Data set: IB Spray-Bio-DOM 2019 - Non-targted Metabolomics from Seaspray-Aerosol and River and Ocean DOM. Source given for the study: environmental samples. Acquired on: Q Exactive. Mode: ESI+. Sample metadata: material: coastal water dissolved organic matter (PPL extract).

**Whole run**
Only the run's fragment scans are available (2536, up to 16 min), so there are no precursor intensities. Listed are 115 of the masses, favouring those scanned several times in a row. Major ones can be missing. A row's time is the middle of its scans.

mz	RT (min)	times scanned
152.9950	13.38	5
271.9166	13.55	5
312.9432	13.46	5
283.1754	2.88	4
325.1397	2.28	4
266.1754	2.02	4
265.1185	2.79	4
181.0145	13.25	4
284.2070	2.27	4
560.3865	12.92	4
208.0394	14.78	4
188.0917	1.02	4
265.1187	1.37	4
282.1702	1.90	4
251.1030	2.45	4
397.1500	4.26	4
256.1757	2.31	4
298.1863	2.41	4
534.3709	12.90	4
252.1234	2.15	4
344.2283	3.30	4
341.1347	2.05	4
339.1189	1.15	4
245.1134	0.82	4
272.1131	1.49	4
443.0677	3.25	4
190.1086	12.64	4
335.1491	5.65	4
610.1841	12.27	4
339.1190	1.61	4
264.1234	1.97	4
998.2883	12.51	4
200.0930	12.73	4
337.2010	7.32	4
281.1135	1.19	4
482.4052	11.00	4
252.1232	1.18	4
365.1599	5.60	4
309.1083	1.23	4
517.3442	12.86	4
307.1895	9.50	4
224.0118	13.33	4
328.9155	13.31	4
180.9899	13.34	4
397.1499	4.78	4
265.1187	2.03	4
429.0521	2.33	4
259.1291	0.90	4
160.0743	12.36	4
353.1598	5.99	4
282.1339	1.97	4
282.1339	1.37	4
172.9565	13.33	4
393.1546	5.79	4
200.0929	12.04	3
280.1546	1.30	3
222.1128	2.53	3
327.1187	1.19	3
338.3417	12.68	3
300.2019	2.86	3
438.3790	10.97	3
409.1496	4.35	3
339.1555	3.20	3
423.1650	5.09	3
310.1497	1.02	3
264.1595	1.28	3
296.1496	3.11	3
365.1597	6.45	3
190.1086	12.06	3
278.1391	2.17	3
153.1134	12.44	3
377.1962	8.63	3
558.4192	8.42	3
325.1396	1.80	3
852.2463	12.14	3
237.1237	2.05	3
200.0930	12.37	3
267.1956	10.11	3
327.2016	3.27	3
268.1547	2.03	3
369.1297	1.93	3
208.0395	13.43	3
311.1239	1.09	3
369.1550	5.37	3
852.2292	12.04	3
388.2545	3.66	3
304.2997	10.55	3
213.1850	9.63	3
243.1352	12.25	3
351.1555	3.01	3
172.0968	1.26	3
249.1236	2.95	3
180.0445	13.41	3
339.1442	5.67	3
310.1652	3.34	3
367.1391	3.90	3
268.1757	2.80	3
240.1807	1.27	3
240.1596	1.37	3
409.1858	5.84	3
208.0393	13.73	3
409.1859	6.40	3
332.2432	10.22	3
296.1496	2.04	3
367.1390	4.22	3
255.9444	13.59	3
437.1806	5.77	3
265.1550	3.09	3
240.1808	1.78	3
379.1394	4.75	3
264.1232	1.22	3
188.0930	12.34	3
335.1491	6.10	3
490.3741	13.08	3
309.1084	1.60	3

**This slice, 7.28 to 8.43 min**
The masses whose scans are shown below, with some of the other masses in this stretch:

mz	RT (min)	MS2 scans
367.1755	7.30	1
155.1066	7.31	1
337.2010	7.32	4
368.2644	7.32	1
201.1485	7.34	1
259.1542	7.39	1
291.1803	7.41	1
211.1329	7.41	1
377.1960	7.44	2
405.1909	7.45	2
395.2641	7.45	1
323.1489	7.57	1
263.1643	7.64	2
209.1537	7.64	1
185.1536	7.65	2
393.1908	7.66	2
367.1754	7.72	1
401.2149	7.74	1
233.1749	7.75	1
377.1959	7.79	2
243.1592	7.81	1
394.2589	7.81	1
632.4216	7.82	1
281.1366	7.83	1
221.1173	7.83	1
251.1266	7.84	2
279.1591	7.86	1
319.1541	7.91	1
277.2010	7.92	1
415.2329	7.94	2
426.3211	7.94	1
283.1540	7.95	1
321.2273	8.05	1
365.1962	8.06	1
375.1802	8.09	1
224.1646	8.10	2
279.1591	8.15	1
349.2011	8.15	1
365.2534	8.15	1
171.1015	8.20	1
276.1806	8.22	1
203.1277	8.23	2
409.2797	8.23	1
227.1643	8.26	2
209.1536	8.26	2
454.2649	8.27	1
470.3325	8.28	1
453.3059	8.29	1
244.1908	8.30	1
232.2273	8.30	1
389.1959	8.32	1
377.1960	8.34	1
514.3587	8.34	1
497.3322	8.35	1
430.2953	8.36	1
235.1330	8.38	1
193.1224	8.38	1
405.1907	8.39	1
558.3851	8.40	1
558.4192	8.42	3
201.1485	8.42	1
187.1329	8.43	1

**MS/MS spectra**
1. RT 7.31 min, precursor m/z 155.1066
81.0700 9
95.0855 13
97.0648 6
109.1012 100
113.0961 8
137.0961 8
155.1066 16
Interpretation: Likely formula C9H14O2 ([M+H]+, ion C9H15O2+). Confidence 0.95.
Candidates for C9H14O2 [M+H]+, with the chance of each: 2-nonen-4-olide, CCCCCC1C=CC(=O)O1, p=0.25; 2-butan-2-yl-2,3-dihydropyran-6-one, CCC(C)C1CC=CC(=O)O1, p=0.05; 2-butyl-3-methyl-2H-furan-5-one, CCCCC1OC(=O)C=C1C, p=0.03; other, p=0.67
Annotated peaks: 81.0700: C6H9+ (C3H6O2 lost); 95.0855: C7H11+ (C2H4O2 lost); 97.0648: C6H9O+ (C3H6O lost); 109.1012: C8H13+ (CH2O2 lost); 113.0961: C7H13O+ (C2H2O lost); 137.0961: C9H13O+ (H2O lost); 155.1066: C9H15O2+ (precursor)

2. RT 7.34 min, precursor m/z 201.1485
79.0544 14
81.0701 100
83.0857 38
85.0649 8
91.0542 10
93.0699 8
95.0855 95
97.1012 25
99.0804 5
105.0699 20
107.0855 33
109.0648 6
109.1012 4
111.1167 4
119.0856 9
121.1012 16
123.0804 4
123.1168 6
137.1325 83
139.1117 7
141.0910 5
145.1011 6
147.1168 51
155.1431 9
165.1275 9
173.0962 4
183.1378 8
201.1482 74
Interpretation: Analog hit: Brassylic acid | O=C(O)CCCCCCCCCCCC(=O)O | [M+H-H2O]+ | delta -26.0157 | -C2H2. 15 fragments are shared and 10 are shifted. That gives C11H21O3+. The scaffold is a hypothesis.
Annotated peaks: 79.0544: C6H7+; 81.0701: C6H9+ (C5H12O3 lost); 83.0857: C6H11+ (C5H10O3 lost); 85.0649: C5H9O+ (C6H12O2 lost); 91.0542: C7H7+; 93.0699: C7H9+; 95.0855: C7H11+ (C4H10O3 lost); 97.1012: C7H13+ (C4H8O3 lost); 99.0804: C6H11O+ (C5H10O2 lost); 105.0699: C8H9+; 107.0855: C8H11+; 109.1012: C8H13+ (C3H8O3 lost); 111.1167: C8H15+ (C3H6O3 lost); 119.0856: C9H11+; 121.1012: C9H13+; 123.1168: C9H15+ (C2H6O3 lost); 137.1325: C10H17+ (CH2O2 + H2O lost); 139.1117: C9H15O+ (C2H6O2 lost); 147.1168: C11H15+ (3 H2O lost); 155.1431: C10H19O+ (CH2O2 lost); 165.1275: C11H17O+ (2 H2O lost); 183.1378: C11H19O2+ (H2O lost); 201.1482: C11H21O3+ (precursor)

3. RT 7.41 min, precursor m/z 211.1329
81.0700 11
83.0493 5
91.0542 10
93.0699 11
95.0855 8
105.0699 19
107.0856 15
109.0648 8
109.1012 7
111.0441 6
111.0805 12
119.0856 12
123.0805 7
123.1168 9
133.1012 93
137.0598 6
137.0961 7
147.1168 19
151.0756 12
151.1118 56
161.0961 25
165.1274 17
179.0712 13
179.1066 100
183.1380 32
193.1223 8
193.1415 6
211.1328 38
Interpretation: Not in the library, but it fragments like Methyl jasmonate (CCC=CCC1C(=O)CCC1CC(=O)OC) offset by -14.0157 = -CH2. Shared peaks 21, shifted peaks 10. Formula C12H18O3, [M+H]+. Likely change: one CH2 fewer (demethylated form or lower homolog). Treat the relationship as a lead only.
Annotated peaks: 81.0700: C6H9+ (C6H10O3 lost); 83.0493: C5H7O+ (C7H12O2 lost); 91.0542: C7H7+ (C5H12O3 lost); 93.0699: C7H9+ (C5H10O3 lost); 95.0855: C7H11+ (C5H8O3 lost); 105.0699: C8H9+ (C4H10O3 lost); 107.0856: C8H11+ (C4H8O3 lost); 109.0648: C7H9O+ (C5H10O2 lost); 109.1012: C8H13+ (C4H6O3 lost); 111.0805: C7H11O+ (C5H8O2 lost); 119.0856: C9H11+ (C3H8O3 lost); 123.0805: C8H11O+ (C4H8O2 lost); 123.1168: C9H15+ (C3H4O3 lost); 133.1012: C10H13+ (C2H6O3 lost); 137.0598: C8H9O2+ (C4H10O lost); 137.0961: C9H13O+ (C3H6O2 lost); 147.1168: C11H15+ (CH2O2 + H2O lost); 151.0756: C9H11O2+ (C3H8O lost); 151.1118: C10H15O+ (C2H4O2 lost); 161.0961: C11H13O+; 165.1274: C11H17O+ (CH2O2 lost); 179.1066: C11H15O2+ (CH4O lost); 193.1223: C12H17O2+ (H2O lost); 211.1328: C12H19O3+ (precursor)

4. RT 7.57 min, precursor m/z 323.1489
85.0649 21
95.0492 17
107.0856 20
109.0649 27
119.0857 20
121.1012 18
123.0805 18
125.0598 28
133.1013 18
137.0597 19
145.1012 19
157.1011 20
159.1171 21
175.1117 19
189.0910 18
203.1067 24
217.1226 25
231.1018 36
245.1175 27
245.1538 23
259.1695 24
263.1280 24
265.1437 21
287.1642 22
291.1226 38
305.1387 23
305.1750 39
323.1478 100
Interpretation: Ion formula C17H23O6+; adduct and structure open. Confidence 1.00.
Annotated peaks: 85.0649: C5H9O+; 95.0492: C6H7O+; 107.0856: C8H11+; 109.0649: C7H9O+; 119.0857: C9H11+; 121.1012: C9H13+; 123.0805: C8H11O+; 125.0598: C7H9O2+ (C10H14O4 lost); 133.1013: C10H13+ (C7H10O6 lost); 137.0597: C8H9O2+ (C9H14O4 lost); 145.1012: C11H13+ (C6H10O6 lost); 157.1011: C12H13+ (C5H10O6 lost); 159.1171: C12H15+ (C5H8O6 lost); 175.1117: C12H15O+ (C5H8O5 lost); 189.0910: C12H13O2+ (C5H10O4 lost); 203.1067: C13H15O2+ (C4H8O4 lost); 217.1226: C14H17O2+ (C3H6O4 lost); 231.1018: C14H15O3+ (C3H8O3 lost); 245.1175: C15H17O3+ (C2H6O3 lost); 245.1538: C16H21O2+ (CH2O4 lost); 263.1280: C15H19O4+ (C2H4O2 lost); 265.1437: C15H21O4+ (C2H2O2 lost); 291.1226: C16H19O5+ (CH4O lost); 305.1387: C17H21O5+ (H2O lost); 323.1478: C17H23O6+ (precursor)

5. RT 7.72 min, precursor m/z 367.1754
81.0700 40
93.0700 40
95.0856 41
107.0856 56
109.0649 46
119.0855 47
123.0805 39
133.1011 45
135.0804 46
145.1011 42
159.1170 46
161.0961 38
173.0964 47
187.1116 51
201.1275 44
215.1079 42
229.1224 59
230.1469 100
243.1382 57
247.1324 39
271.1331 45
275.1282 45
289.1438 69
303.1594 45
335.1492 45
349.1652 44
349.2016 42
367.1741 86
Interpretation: Likely formula C19H26O7 ([M+H]+, ion C19H27O7+). Confidence 0.94.
Annotated peaks: 81.0700: C6H9+; 93.0700: C7H9+; 95.0856: C7H11+; 107.0856: C8H11+; 109.0649: C7H9O+; 119.0855: C9H11+; 123.0805: C8H11O+; 133.1011: C10H13+; 135.0804: C9H11O+; 145.1011: C11H13+; 159.1170: C12H15+; 161.0961: C11H13O+; 173.0964: C12H13O+ (C7H14O6 lost); 187.1116: C13H15O+ (C6H12O6 lost); 201.1275: C14H17O+ (C5H10O6 lost); 229.1224: C15H17O2+ (C4H10O5 lost); 243.1382: C16H19O2+ (C3H8O5 lost); 247.1324: C15H19O3+ (C4H8O4 lost); 271.1331: C17H19O3+; 275.1282: C16H19O4+ (C3H8O3 lost); 289.1438: C17H21O4+ (C2H6O3 lost); 303.1594: C18H23O4+ (CH2O2 + H2O lost); 335.1492: C18H23O6+ (CH4O lost); 349.1652: C19H25O6+ (H2O lost); 367.1741: C19H27O7+ (precursor)

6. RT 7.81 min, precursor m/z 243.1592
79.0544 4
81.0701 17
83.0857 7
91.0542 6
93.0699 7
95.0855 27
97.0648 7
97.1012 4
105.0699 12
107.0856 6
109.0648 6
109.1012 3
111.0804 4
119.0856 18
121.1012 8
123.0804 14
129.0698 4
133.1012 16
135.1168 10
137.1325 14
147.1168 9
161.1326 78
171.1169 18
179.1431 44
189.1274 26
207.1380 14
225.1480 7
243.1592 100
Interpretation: Ion formula C13H23O4+; adduct and structure open. Confidence 1.00. Class: Fatty Acyls.
Annotated peaks: 79.0544: C6H7+ (C7H16O4 lost); 81.0701: C6H9+ (C7H14O4 lost); 83.0857: C6H11+ (C7H12O4 lost); 91.0542: C7H7+; 93.0699: C7H9+ (C6H14O4 lost); 95.0855: C7H11+ (C6H12O4 lost); 97.0648: C6H9O+ (C7H14O3 lost); 97.1012: C7H13+ (C6H10O4 lost); 105.0699: C8H9+; 107.0856: C8H11+ (C5H12O4 lost); 109.0648: C7H9O+ (C6H14O3 lost); 111.0804: C7H11O+ (C6H12O3 lost); 119.0856: C9H11+; 121.1012: C9H13+ (C4H10O4 lost); 123.0804: C8H11O+ (C5H12O3 lost); 129.0698: C10H9+; 133.1012: C10H13+; 135.1168: C10H15+ (C3H8O4 lost); 137.1325: C10H17+ (C3H6O4 lost); 147.1168: C11H15+; 161.1326: C12H17+; 171.1169: C13H15+; 179.1431: C12H19O+ (CH2O2 + H2O lost); 189.1274: C13H17O+ (3 H2O lost); 207.1380: C13H19O2+ (2 H2O lost); 225.1480: C13H21O3+ (H2O lost); 243.1592: C13H23O4+ (precursor)

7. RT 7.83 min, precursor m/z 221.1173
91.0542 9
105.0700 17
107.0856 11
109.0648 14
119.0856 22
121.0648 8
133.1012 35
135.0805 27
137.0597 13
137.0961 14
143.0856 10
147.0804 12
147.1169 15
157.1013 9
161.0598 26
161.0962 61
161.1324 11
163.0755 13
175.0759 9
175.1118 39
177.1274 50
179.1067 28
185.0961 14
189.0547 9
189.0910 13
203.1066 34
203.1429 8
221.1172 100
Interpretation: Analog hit: Eremofortin B | C=C(C)C1CC2(C)C(=CC1=O)C1OC1C(O)C2C | [M+H]+ | delta -28.0313 | -C2H4. 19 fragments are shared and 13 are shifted. Likely C13H16O3, observed as [M+H]+. The scaffold is a hypothesis.
Annotated peaks: 91.0542: C7H7+ (C6H10O3 lost); 105.0700: C8H9+ (C5H8O3 lost); 107.0856: C8H11+ (C5H6O3 lost); 109.0648: C7H9O+ (C6H8O2 lost); 119.0856: C9H11+ (C4H6O3 lost); 121.0648: C8H9O+ (C5H8O2 lost); 133.1012: C10H13+ (C3H4O3 lost); 135.0805: C9H11O+ (C4H6O2 lost); 137.0597: C8H9O2+ (C5H8O lost); 137.0961: C9H13O+ (C4H4O2 lost); 143.0856: C11H11+ (C2H6O3 lost); 147.0804: C10H11O+ (C3H6O2 lost); 147.1169: C11H15+ (C2H2O3 lost); 157.1013: C12H13+ (CH2O2 + H2O lost); 161.0598: C10H9O2+ (C3H8O lost); 161.0962: C11H13O+ (C2H4O2 lost); 163.0755: C10H11O2+ (C3H6O lost); 175.1118: C12H15O+ (CH2O2 lost); 177.1274: C12H17O+ (CO2 lost); 179.1067: C11H15O2+ (C2H2O lost); 185.0961: C13H13O+ (2 H2O lost); 189.0910: C12H13O2+ (CH4O lost); 203.1066: C13H15O2+ (H2O lost); 221.1172: C13H17O3+ (precursor)

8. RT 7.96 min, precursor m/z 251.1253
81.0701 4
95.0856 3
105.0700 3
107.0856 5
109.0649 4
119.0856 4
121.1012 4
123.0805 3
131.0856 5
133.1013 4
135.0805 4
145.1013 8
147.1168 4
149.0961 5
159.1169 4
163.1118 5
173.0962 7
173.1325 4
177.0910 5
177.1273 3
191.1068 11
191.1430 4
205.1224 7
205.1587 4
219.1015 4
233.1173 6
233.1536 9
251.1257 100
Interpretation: Likely formula C12H20O4 ([M+Na]+, ion C12H20NaO4+). Confidence 0.90.
Annotated peaks: 81.0701: C6H9+ (C6H11NaO4 lost); 95.0856: C7H11+ (C5H9NaO4 lost); 105.0700: C8H9+; 107.0856: C8H11+ (C4H9NaO4 lost); 109.0649: C7H9O+ (C5H11NaO3 lost); 119.0856: C9H11+; 121.1012: C9H13+ (C3H7NaO4 lost); 123.0805: C8H11O+ (C4H9NaO3 lost); 131.0856: C10H11+; 133.1013: C10H13+; 135.0805: C9H11O+; 145.1013: C11H13+; 147.1168: C11H15+; 149.0961: C10H13O+; 159.1169: C12H15+; 163.1118: C11H15O+; 173.0962: C12H13O+; 177.0910: C11H13O2+; 177.1273: C12H17O+; 191.1068: C12H15O2+; 251.1257: C12H20NaO4+ (precursor)

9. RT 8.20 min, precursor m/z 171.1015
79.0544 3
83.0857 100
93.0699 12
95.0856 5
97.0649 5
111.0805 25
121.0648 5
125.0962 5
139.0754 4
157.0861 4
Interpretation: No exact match. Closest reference: Vanylglycol, COc1cc(C(O)CO)ccc1O ([M+H-H2O]+ 167.0703), shifted by +4.0313 (+H4). (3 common, 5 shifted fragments) That gives C9H15O3+. The link is tentative.
Annotated peaks: 79.0544: C6H7+ (C3H8O3 lost); 83.0857: C6H11+ (C3H4O3 lost); 93.0699: C7H9+ (C2H6O3 lost); 95.0856: C7H11+ (C2H4O3 lost); 97.0649: C6H9O+ (C3H6O2 lost); 111.0805: C7H11O+ (C2H4O2 lost); 121.0648: C8H9O+; 125.0962: C8H13O+ (CH2O2 lost); 139.0754: C8H11O2+ (CH4O lost)

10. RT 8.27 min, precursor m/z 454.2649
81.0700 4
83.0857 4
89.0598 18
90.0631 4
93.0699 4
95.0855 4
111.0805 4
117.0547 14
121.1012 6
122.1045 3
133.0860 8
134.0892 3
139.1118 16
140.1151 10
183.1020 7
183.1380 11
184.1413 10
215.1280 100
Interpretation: Likely formula C20H36O10 ([M+NH4]+, ion C20H40NO10+). Confidence 0.91.
Annotated peaks: 81.0700: C6H9+; 83.0857: C6H11+; 89.0598: C4H9O2+; 93.0699: C7H9+; 117.0547: C5H9O3+; 121.1012: C9H13+; 133.0860: C6H13O3+; 139.1118: C9H15O+; 183.1020: C10H15O3+; 183.1380: C11H19O2+; 215.1280: C11H19O4+

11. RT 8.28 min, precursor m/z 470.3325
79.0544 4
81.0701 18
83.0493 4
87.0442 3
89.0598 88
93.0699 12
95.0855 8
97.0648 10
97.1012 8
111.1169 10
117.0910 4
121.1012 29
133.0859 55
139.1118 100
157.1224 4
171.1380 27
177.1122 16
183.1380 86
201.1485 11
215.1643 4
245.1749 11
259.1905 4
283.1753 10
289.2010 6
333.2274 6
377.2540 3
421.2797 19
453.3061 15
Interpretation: Likely formula C22H44O9 ([M+NH4]+, ion C22H48NO9+). Confidence 1.00. Class: Fatty Acyls.
Annotated peaks: 79.0544: C6H7+; 81.0701: C6H9+; 89.0598: C4H9O2+; 93.0699: C7H9+; 95.0855: C7H11+; 97.0648: C6H9O+; 97.1012: C7H13+; 111.1169: C8H15+; 121.1012: C9H13+; 133.0859: C6H13O3+; 139.1118: C9H15O+; 171.1380: C10H19O2+; 177.1122: C8H17O4+; 183.1380: C11H19O2+; 201.1485: C11H21O3+; 215.1643: C12H23O3+; 245.1749: C13H25O4+; 283.1753: C12H27O7+ (C10H21NO2 lost); 421.2797: C21H41O8+; 453.3061: C22H45O9+ (NH3 lost)

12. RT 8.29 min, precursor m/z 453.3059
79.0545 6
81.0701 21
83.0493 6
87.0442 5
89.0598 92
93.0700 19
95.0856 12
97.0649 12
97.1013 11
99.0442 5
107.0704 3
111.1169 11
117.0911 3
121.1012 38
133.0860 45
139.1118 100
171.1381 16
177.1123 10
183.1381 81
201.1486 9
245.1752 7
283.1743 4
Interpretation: Comes out with scan 11, and the two masses fit one molecule, C22H44O9, as [M+NH4]+ there and [M+H]+ here. So this ion is probably C22H45O9+.
Annotated peaks: 79.0545: C6H7+; 81.0701: C6H9+; 83.0493: C5H7O+; 87.0442: C4H7O2+; 89.0598: C4H9O2+; 93.0700: C7H9+; 95.0856: C7H11+; 97.0649: C6H9O+; 97.1013: C7H13+; 99.0442: C5H7O2+; 111.1169: C8H15+; 121.1012: C9H13+; 133.0860: C6H13O3+; 139.1118: C9H15O+; 171.1381: C10H19O2+; 177.1123: C8H17O4+; 183.1381: C11H19O2+; 201.1486: C11H21O3+; 245.1752: C13H25O4+

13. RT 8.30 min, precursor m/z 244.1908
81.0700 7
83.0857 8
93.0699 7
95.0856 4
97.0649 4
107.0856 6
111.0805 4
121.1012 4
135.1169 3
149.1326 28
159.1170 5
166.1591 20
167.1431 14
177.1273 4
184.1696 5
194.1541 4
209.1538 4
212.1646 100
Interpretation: Likely formula C13H25NO3 ([M+H]+, ion C13H26NO3+). Confidence 1.00. Class: Fatty Acyls.
Annotated peaks: 81.0700: C6H9+ (C7H17NO3 lost); 83.0857: C6H11+ (C7H15NO3 lost); 93.0699: C7H9+; 107.0856: C8H11+; 121.1012: C9H13+; 149.1326: C11H17+; 159.1170: C12H15+; 166.1591: C11H20N+ (C2H6O3 lost); 167.1431: C11H19O+ (C2H7NO2 lost); 184.1696: C11H22NO+ (C2H4O2 lost); 194.1541: C12H20NO+; 209.1538: C13H21O2+ (H2O + NH3 lost); 212.1646: C12H22NO2+ (CH4O lost)

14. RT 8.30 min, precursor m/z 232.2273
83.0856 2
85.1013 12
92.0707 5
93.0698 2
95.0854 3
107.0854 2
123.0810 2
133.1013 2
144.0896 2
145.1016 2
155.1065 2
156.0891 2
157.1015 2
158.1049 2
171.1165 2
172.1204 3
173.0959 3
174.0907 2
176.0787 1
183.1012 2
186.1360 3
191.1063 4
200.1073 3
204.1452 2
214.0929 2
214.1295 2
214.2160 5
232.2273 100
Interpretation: Ion formula C13H30NO2+; adduct and structure open.

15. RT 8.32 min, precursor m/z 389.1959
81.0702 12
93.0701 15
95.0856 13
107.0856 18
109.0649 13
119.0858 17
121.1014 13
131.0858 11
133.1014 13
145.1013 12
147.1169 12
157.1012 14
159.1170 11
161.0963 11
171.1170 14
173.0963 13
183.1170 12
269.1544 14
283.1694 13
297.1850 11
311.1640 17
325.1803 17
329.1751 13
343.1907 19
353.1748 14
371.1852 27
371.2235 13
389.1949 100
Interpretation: Ion formula C22H29O6+; adduct and structure open. Confidence 1.00.
Annotated peaks: 81.0702: C6H9+; 93.0701: C7H9+; 95.0856: C7H11+; 107.0856: C8H11+; 109.0649: C7H9O+; 119.0858: C9H11+; 121.1014: C9H13+; 131.0858: C10H11+; 133.1014: C10H13+; 145.1013: C11H13+; 147.1169: C11H15+; 157.1012: C12H13+; 159.1170: C12H15+; 161.0963: C11H13O+; 171.1170: C13H15+; 173.0963: C12H13O+; 183.1170: C14H15+; 269.1544: C18H21O2+ (C4H8O4 lost); 283.1694: C19H23O2+ (C3H6O4 lost); 297.1850: C20H25O2+ (C2H4O4 lost); 311.1640: C20H23O3+ (C2H6O3 lost); 325.1803: C21H25O3+ (CH2O2 + H2O lost); 329.1751: C20H25O4+ (C2H4O2 lost); 343.1907: C21H27O4+ (CH2O2 lost); 353.1748: C22H25O4+ (2 H2O lost); 371.1852: C22H27O5+ (H2O lost); 389.1949: C22H29O6+ (precursor)

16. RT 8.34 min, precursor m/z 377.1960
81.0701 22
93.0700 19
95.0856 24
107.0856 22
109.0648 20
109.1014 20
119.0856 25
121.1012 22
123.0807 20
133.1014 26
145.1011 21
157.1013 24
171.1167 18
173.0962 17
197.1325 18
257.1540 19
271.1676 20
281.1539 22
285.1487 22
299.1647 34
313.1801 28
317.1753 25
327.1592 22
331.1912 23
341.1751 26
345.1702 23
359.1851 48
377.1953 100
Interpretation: Likely formula C21H28O6 ([M+H]+, ion C21H29O6+). Confidence 0.89. Class: Prenol lipids.
Annotated peaks: 81.0701: C6H9+; 93.0700: C7H9+; 95.0856: C7H11+; 107.0856: C8H11+; 109.0648: C7H9O+; 109.1014: C8H13+; 119.0856: C9H11+; 121.1012: C9H13+; 123.0807: C8H11O+; 133.1014: C10H13+; 145.1011: C11H13+; 157.1013: C12H13+; 171.1167: C13H15+; 173.0962: C12H13O+; 197.1325: C15H17+ (C6H12O6 lost); 257.1540: C17H21O2+ (C4H8O4 lost); 281.1539: C19H21O2+; 285.1487: C18H21O3+ (C3H8O3 lost); 299.1647: C19H23O3+ (C2H6O3 lost); 313.1801: C20H25O3+ (CH2O2 + H2O lost); 317.1753: C19H25O4+ (C2H4O2 lost); 327.1592: C20H23O4+; 331.1912: C20H27O4+ (CH2O2 lost); 341.1751: C21H25O4+ (2 H2O lost); 345.1702: C20H25O5+ (CH4O lost); 359.1851: C21H27O5+ (H2O lost); 377.1953: C21H29O6+ (precursor)

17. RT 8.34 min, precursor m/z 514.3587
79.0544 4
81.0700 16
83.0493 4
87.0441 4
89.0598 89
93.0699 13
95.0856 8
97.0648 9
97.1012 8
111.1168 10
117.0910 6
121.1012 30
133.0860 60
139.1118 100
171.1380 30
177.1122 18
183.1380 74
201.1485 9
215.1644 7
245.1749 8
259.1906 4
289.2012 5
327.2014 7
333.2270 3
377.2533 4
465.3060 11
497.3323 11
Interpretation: Likely formula C24H48O10 ([M+NH4]+, ion C24H52NO10+). Confidence 1.00. Class: Fatty Acyls.
Candidates for C24H48O10 [M+NH4]+, with the chance of each: COC(=O)CCCCCCCCOCCOCCOCCOCCOCCOCCOCCO (in silico), p=0.10; other, p=0.90
Annotated peaks: 79.0544: C6H7+; 81.0700: C6H9+; 87.0441: C4H7O2+; 89.0598: C4H9O2+; 93.0699: C7H9+; 95.0856: C7H11+; 97.0648: C6H9O+; 97.1012: C7H13+; 111.1168: C8H15+; 117.0910: C6H13O2+; 121.1012: C9H13+; 133.0860: C6H13O3+; 139.1118: C9H15O+; 171.1380: C10H19O2+; 177.1122: C8H17O4+; 183.1380: C11H19O2+; 201.1485: C11H21O3+; 215.1644: C12H23O3+; 245.1749: C13H25O4+; 327.2014: C14H31O8+ (C10H21NO2 lost); 465.3060: C23H45O9+; 497.3323: C24H49O10+ (NH3 lost)

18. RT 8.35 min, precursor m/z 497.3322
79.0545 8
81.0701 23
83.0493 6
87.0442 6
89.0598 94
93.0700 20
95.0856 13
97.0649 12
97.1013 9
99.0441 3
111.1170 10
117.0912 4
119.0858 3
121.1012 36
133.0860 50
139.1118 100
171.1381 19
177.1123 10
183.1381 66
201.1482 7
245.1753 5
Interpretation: Appears at about the same time as scan 17, and the two masses fit one molecule, C24H48O10, as [M+NH4]+ there and [M+H]+ here. The ion is then C24H49O10+.
Annotated peaks: 79.0545: C6H7+; 81.0701: C6H9+; 83.0493: C5H7O+; 87.0442: C4H7O2+; 89.0598: C4H9O2+; 93.0700: C7H9+; 95.0856: C7H11+; 97.0649: C6H9O+; 97.1013: C7H13+; 111.1170: C8H15+; 117.0912: C6H13O2+; 121.1012: C9H13+; 133.0860: C6H13O3+; 139.1118: C9H15O+; 171.1381: C10H19O2+; 177.1123: C8H17O4+; 183.1381: C11H19O2+; 201.1482: C11H21O3+; 245.1753: C13H25O4+

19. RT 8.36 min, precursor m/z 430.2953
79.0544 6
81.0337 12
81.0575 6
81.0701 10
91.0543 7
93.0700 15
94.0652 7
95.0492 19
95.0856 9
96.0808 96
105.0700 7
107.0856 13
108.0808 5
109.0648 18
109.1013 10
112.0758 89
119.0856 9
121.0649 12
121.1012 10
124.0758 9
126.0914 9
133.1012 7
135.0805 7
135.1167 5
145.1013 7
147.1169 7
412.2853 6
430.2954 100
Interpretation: Ion formula C26H40NO4+; adduct and structure open. Confidence 1.00.
Annotated peaks: 79.0544: C6H7+; 81.0337: C5H5O+; 81.0701: C6H9+; 91.0543: C7H7+; 93.0700: C7H9+; 94.0652: C6H8N+; 95.0492: C6H7O+; 95.0856: C7H11+; 96.0808: C6H10N+; 105.0700: C8H9+; 107.0856: C8H11+; 108.0808: C7H10N+; 109.0648: C7H9O+; 109.1013: C8H13+; 112.0758: C6H10NO+; 119.0856: C9H11+; 121.0649: C8H9O+; 121.1012: C9H13+; 124.0758: C7H10NO+; 126.0914: C7H12NO+; 133.1012: C10H13+; 135.0805: C9H11O+; 135.1167: C10H15+; 145.1013: C11H13+; 147.1169: C11H15+; 412.2853: C26H38NO3+ (H2O lost); 430.2954: C26H40NO4+ (precursor)

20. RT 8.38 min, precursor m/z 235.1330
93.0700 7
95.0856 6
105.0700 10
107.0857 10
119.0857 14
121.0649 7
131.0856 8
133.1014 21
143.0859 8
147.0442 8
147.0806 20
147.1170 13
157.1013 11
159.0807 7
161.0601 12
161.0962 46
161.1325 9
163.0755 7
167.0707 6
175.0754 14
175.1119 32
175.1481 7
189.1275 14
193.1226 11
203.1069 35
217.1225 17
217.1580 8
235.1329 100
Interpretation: Ion formula C14H19O3+; adduct and structure open. Confidence 1.00.
Annotated peaks: 93.0700: C7H9+ (C7H10O3 lost); 95.0856: C7H11+ (C7H8O3 lost); 105.0700: C8H9+ (C6H10O3 lost); 107.0857: C8H11+ (C6H8O3 lost); 119.0857: C9H11+ (C5H8O3 lost); 121.0649: C8H9O+ (C6H10O2 lost); 131.0856: C10H11+ (C4H8O3 lost); 133.1014: C10H13+ (C4H6O3 lost); 143.0859: C11H11+ (C3H8O3 lost); 147.0442: C9H7O2+ (C5H12O lost); 147.0806: C10H11O+ (C4H8O2 lost); 147.1170: C11H15+ (C3H4O3 lost); 157.1013: C12H13+ (C2H6O3 lost); 159.0807: C11H11O+ (C3H8O2 lost); 161.0601: C10H9O2+ (C4H10O lost); 161.0962: C11H13O+ (C3H6O2 lost); 161.1325: C12H17+ (C2H2O3 lost); 163.0755: C10H11O2+ (C4H8O lost); 167.0707: C9H11O3+ (C5H8 lost); 175.0754: C11H11O2+ (C3H8O lost); 175.1119: C12H15O+ (C2H4O2 lost); 189.1275: C13H17O+ (CH2O2 lost); 193.1226: C12H17O2+ (C2H2O lost); 203.1069: C13H15O2+ (CH4O lost); 217.1225: C14H17O2+ (H2O lost); 235.1329: C14H19O3+ (precursor)

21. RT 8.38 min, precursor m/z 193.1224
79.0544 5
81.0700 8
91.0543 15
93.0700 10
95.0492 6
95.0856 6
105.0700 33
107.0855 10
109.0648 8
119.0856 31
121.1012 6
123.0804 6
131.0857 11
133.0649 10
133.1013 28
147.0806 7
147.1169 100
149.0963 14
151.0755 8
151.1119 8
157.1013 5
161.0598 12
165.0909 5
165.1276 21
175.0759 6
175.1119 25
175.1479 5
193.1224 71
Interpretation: Ion formula C12H17O2+; adduct and structure open. Confidence 1.00.
Annotated peaks: 79.0544: C6H7+ (C6H10O2 lost); 81.0700: C6H9+ (C6H8O2 lost); 91.0543: C7H7+ (C5H10O2 lost); 93.0700: C7H9+ (C5H8O2 lost); 95.0492: C6H7O+ (C6H10O lost); 95.0856: C7H11+ (C5H6O2 lost); 105.0700: C8H9+ (C4H8O2 lost); 107.0855: C8H11+ (C4H6O2 lost); 109.0648: C7H9O+ (C5H8O lost); 119.0856: C9H11+ (C3H6O2 lost); 121.1012: C9H13+ (C3H4O2 lost); 123.0804: C8H11O+ (C4H6O lost); 131.0857: C10H11+ (C2H6O2 lost); 133.0649: C9H9O+ (C3H8O lost); 133.1013: C10H13+ (C2H4O2 lost); 147.0806: C10H11O+ (C2H6O lost); 147.1169: C11H15+ (CH2O2 lost); 149.0963: C10H13O+ (C2H4O lost); 151.0755: C9H11O2+ (C3H6 lost); 151.1119: C10H15O+ (C2H2O lost); 157.1013: C12H13+ (2 H2O lost); 165.0909: C10H13O2+ (C2H4 lost); 165.1276: C11H17O+ (CO lost); 175.1119: C12H15O+ (H2O lost); 193.1224: C12H17O2+ (precursor)

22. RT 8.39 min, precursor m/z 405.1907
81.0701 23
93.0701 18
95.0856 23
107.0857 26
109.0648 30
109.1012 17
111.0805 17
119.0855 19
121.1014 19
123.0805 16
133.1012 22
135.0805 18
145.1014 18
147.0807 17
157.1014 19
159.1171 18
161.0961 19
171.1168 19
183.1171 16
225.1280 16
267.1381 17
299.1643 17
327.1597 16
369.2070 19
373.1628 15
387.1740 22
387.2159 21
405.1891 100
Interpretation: Ion formula C22H29O7+; adduct and structure open. Confidence 0.98.
Annotated peaks: 81.0701: C6H9+; 93.0701: C7H9+; 95.0856: C7H11+; 107.0857: C8H11+; 109.0648: C7H9O+; 109.1012: C8H13+; 111.0805: C7H11O+; 119.0855: C9H11+; 121.1014: C9H13+; 123.0805: C8H11O+; 133.1012: C10H13+; 135.0805: C9H11O+; 145.1014: C11H13+; 147.0807: C10H11O+; 157.1014: C12H13+; 159.1171: C12H15+; 161.0961: C11H13O+; 171.1168: C13H15+; 183.1171: C14H15+; 225.1280: C16H17O+ (C6H12O6 lost); 267.1381: C18H19O2+ (C4H10O5 lost); 299.1643: C19H23O3+ (C3H6O4 lost); 327.1597: C20H23O4+ (C2H6O3 lost); 405.1891: C22H29O7+ (precursor)

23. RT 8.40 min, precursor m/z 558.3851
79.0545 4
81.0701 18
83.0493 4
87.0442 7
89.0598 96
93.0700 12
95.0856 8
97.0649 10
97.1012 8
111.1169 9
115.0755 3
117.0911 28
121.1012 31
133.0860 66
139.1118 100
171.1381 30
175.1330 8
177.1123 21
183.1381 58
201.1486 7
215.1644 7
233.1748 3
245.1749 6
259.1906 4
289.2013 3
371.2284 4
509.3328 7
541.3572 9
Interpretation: Likely formula C26H52O11 ([M+NH4]+, ion C26H56NO11+). Confidence 0.94.
Annotated peaks: 79.0545: C6H7+; 81.0701: C6H9+; 87.0442: C4H7O2+; 89.0598: C4H9O2+; 93.0700: C7H9+; 95.0856: C7H11+; 97.0649: C6H9O+; 97.1012: C7H13+; 111.1169: C8H15+; 117.0911: C6H13O2+; 121.1012: C9H13+; 133.0860: C6H13O3+; 139.1118: C9H15O+; 171.1381: C10H19O2+; 175.1330: C9H19O3+; 177.1123: C8H17O4+; 183.1381: C11H19O2+; 201.1486: C11H21O3+; 215.1644: C12H23O3+; 245.1749: C13H25O4+; 259.1906: C14H27O4+; 371.2284: C16H35O9+ (C10H21NO2 lost); 509.3328: C25H49O10+; 541.3572: C26H53O11+ (NH3 lost)

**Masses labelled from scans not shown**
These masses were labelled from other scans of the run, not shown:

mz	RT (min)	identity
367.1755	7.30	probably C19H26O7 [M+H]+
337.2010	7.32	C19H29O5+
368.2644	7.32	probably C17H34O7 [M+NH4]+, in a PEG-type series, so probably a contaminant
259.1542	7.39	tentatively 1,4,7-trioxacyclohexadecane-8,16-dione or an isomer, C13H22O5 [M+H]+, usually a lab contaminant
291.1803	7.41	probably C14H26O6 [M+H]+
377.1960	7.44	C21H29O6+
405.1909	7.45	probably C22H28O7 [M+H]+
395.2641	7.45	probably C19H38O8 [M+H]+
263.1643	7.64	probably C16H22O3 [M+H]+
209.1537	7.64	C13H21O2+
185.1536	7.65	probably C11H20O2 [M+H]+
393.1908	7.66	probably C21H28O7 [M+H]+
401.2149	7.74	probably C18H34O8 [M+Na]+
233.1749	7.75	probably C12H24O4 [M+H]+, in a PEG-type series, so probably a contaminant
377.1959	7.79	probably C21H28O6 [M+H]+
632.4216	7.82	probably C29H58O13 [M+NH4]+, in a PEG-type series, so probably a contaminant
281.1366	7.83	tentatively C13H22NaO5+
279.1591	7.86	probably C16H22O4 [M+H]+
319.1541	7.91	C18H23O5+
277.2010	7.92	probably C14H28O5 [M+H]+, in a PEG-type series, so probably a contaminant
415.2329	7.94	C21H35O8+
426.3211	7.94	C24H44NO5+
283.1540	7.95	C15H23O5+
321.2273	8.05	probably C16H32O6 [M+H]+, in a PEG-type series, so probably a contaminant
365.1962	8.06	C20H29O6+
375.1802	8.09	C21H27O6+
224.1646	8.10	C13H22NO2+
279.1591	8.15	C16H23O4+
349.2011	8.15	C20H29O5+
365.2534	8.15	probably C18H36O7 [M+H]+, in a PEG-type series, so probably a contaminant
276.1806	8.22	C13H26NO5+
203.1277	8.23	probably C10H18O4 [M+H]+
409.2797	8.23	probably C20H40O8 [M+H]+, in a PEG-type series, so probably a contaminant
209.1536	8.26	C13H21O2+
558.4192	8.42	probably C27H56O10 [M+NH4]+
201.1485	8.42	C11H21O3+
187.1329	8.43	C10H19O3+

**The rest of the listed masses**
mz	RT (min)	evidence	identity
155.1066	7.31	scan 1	probably C9H14O2 [M+H]+
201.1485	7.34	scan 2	C11H21O3+
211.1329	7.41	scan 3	probably C12H18O3 [M+H]+
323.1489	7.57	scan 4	C17H23O6+
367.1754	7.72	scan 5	probably C19H26O7 [M+H]+
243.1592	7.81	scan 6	C13H23O4+
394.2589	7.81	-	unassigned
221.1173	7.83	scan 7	probably C13H16O3 [M+H]+
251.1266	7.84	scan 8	probably C12H20O4 [M+Na]+
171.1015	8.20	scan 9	C9H15O3+
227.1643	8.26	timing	probably [M+H-NH3]+ of the molecule that gives 244.1908 (C13H25NO3)
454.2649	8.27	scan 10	probably C20H36O10 [M+NH4]+
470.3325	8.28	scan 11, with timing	probably [M+NH4]+ of the molecule that gives 453.3059 (C22H44O9), in a PEG-type series, so probably a contaminant
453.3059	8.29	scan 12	probably C22H44O9 [M+H]+, in a PEG-type series, so probably a contaminant
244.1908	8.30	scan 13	probably C13H25NO3 [M+H]+
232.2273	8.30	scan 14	probably C13H30NO2+
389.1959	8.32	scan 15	C22H29O6+
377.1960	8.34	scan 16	probably C21H28O6 [M+H]+
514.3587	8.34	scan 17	probably C24H48O10 [M+NH4]+, in a PEG-type series, so probably a contaminant
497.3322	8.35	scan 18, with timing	probably [M+H]+ of the molecule that gives 514.3587 (C24H48O10), in a PEG-type series, so probably a contaminant
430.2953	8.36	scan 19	C26H40NO4+
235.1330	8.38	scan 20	C14H19O3+
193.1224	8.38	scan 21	C12H17O2+
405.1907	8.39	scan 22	C22H29O7+
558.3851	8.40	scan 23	probably C26H52O11 [M+NH4]+, in a PEG-type series, so probably a contaminant

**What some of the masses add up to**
- At 8.29 min, 2 masses probably come from one molecule, C22H44O9, in a PEG-type series, so probably a contaminant: 453.3059 [M+H]+ and 470.3325 [M+NH4]+.
- At 8.30 min, 2 masses probably come from one molecule, C13H25NO3: 244.1908 [M+H]+ and 227.1643 [M+H-NH3]+.
- At 8.34 min, 2 masses probably come from one molecule, C24H48O10, in a PEG-type series, so probably a contaminant: 514.3587 [M+NH4]+ and 497.3322 [M+H]+.